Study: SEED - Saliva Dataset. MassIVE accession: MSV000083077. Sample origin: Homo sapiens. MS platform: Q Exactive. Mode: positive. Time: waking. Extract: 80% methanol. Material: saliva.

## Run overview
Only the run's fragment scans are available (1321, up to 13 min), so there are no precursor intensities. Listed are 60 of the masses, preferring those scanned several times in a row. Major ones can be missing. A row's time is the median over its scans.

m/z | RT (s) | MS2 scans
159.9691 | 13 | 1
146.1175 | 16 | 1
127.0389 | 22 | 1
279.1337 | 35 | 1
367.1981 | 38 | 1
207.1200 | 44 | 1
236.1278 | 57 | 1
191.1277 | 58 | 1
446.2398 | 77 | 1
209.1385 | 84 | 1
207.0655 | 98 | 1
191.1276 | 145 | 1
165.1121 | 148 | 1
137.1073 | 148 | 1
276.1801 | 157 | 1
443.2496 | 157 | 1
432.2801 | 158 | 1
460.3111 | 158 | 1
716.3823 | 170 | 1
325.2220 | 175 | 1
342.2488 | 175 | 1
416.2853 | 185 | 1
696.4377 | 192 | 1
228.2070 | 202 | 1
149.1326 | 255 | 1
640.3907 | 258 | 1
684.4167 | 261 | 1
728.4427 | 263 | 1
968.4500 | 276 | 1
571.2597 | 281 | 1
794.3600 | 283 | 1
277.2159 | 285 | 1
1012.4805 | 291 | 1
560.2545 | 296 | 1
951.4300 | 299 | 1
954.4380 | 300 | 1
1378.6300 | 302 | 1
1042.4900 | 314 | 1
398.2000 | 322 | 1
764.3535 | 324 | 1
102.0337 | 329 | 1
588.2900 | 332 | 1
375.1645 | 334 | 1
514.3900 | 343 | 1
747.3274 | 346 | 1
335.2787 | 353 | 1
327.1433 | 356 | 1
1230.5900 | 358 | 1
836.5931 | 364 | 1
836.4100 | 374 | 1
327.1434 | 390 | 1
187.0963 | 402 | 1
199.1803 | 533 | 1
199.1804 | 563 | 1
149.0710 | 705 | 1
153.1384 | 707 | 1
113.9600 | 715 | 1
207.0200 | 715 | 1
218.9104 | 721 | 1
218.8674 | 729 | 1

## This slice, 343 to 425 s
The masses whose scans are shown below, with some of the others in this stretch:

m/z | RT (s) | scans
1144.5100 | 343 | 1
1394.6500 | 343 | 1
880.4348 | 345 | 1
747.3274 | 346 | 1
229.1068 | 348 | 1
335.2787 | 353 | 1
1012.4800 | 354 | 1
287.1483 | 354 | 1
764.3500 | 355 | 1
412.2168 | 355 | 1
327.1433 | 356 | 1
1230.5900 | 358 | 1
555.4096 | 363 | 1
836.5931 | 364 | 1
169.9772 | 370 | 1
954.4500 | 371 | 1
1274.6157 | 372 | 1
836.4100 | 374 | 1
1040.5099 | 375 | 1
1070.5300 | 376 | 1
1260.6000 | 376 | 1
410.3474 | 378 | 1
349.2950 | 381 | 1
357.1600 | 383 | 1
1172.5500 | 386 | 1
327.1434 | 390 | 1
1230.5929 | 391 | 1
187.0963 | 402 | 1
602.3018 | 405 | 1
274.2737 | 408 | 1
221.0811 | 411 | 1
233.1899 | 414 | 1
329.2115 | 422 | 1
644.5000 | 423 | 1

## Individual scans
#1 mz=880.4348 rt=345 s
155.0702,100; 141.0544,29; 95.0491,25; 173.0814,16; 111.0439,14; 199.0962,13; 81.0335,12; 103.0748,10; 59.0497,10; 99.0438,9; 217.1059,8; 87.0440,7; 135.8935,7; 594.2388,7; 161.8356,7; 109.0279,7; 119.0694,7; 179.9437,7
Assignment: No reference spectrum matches. Formula: undetermined. Low-mass fragments fit 155.0702 C8H11O3+, 111.0439 C6H7O2+, 95.0491 C6H7O+, 81.0335 C5H5O+, 59.0497 C3H7O+.

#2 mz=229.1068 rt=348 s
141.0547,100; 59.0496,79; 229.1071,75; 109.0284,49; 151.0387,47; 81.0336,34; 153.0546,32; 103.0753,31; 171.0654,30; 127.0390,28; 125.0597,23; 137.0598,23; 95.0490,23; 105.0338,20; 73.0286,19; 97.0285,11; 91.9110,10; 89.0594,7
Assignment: Ion formula C11H17O5+; adduct and structure open.

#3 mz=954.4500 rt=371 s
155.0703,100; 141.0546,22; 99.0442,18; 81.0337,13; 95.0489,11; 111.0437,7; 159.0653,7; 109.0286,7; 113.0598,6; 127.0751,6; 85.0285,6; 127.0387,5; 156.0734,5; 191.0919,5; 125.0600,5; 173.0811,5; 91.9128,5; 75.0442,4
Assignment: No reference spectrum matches. Formula: undetermined. Low-mass fragments fit 155.0703 C8H11O3+, 141.0546 C7H9O3+, 109.0286 C6H5O2+, 99.0442 C5H7O2+, 81.0337 C5H5O+.

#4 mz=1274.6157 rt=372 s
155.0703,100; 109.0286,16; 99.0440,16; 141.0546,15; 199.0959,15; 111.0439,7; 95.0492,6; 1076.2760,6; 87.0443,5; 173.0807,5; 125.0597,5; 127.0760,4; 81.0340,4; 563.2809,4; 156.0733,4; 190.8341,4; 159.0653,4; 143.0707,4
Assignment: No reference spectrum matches. Formula: undetermined. Low-mass fragments fit 155.0703 C8H11O3+, 141.0546 C7H9O3+, 109.0286 C6H5O2+, 99.0440 C5H7O2+, 95.0492 C6H7O+.

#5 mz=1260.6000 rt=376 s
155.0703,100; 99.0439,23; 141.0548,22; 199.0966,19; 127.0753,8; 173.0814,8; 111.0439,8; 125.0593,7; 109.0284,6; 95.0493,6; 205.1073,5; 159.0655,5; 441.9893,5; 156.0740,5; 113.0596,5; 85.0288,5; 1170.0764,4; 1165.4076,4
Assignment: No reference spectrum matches. Formula: undetermined. Low-mass fragments fit 155.0703 C8H11O3+, 141.0548 C7H9O3+, 127.0753 C7H11O2+, 111.0439 C6H7O2+, 99.0439 C5H7O2+.

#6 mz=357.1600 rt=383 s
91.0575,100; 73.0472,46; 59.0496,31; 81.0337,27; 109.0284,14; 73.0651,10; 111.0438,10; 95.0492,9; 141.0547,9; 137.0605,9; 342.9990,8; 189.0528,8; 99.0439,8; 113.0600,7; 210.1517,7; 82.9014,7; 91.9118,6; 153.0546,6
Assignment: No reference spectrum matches. Formula: undetermined. Low-mass fragments fit 109.0284 C6H5O2+, 95.0492 C6H7O+, 81.0337 C5H5O+, 73.0651 C4H9O+, 59.0496 C3H7O+.

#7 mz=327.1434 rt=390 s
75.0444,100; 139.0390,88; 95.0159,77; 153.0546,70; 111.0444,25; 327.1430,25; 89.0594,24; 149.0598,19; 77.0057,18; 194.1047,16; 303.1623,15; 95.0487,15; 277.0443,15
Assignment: Best ion formula, uncertain: C16H23O7+. Another ion of the same compound would help confirm this.

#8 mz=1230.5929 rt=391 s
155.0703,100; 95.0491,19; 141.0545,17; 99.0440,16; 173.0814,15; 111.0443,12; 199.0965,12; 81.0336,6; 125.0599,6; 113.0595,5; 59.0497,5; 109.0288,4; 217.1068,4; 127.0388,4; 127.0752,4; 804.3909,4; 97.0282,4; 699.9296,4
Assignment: Best ion formula, uncertain: C59H92NO26+.

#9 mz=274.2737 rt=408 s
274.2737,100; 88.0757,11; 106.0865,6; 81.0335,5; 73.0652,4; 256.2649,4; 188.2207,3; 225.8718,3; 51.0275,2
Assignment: Ion formula C16H36NO2+; adduct and structure open. Likely class: Fatty Acyls.

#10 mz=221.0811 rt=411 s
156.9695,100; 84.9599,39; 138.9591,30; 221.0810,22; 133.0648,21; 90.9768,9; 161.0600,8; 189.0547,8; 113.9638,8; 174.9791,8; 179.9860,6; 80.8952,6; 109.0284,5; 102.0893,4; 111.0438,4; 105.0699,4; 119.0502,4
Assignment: Best ion formula, uncertain: C12H13O4+. This spectrum alone may not be enough to confirm it. Some main peaks are unassigned, so the spectrum may be mixed.

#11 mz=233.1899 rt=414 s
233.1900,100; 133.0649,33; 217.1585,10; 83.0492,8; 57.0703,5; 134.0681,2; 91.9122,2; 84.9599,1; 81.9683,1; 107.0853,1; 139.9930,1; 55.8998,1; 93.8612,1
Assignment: C16H25O+; most likely C16H24O as [M+H]+. No structure assigned.
Chance of each structure for C16H24O [M+H]+: p-Octylacetophenone, CCCCCCCCc1ccc(C(C)=O)cc1 48% | none of these 52%

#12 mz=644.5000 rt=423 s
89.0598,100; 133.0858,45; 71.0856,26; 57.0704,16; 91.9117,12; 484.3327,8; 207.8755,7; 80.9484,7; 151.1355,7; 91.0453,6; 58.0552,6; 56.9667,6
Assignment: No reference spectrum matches. Formula: undetermined. Low-mass fragments fit 133.0858 C6H13O3+, 89.0598 C4H9O2+, 71.0856 C5H11+, 57.0704 C4H9+. Possible markers: 133.0858 (polyethylene glycol unit), 89.0598 (polyethylene glycol unit).

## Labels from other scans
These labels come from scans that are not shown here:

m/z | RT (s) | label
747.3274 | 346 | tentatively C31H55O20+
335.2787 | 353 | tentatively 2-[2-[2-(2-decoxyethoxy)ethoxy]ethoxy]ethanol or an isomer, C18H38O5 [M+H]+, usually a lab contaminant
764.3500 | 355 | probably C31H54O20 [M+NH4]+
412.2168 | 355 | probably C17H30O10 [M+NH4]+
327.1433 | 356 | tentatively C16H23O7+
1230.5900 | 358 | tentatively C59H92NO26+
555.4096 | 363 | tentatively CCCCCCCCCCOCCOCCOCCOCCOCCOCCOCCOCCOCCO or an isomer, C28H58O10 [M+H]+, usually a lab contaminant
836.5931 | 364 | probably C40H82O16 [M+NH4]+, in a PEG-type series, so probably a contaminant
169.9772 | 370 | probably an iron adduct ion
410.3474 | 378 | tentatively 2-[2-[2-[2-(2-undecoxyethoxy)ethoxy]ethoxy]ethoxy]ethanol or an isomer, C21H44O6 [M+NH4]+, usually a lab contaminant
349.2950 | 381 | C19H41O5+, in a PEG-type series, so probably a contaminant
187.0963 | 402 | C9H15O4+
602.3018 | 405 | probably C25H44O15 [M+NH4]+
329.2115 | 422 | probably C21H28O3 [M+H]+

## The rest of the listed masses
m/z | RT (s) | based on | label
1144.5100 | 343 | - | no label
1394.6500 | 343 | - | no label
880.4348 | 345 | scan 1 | no label
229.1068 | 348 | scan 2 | C11H17O5+
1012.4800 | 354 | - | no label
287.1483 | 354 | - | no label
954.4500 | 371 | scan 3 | no label
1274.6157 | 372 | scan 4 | no label
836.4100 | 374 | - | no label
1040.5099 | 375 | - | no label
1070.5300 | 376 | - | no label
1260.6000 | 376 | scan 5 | no label
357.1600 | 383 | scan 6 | no label
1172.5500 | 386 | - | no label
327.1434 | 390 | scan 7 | tentatively C16H23O7+
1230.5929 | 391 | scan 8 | tentatively C59H92NO26+
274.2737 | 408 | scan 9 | C16H36NO2+
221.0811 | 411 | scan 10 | tentatively C12H13O4+ (the spectrum may be mixed)
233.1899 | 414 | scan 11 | probably C16H24O [M+H]+
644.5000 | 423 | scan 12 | no label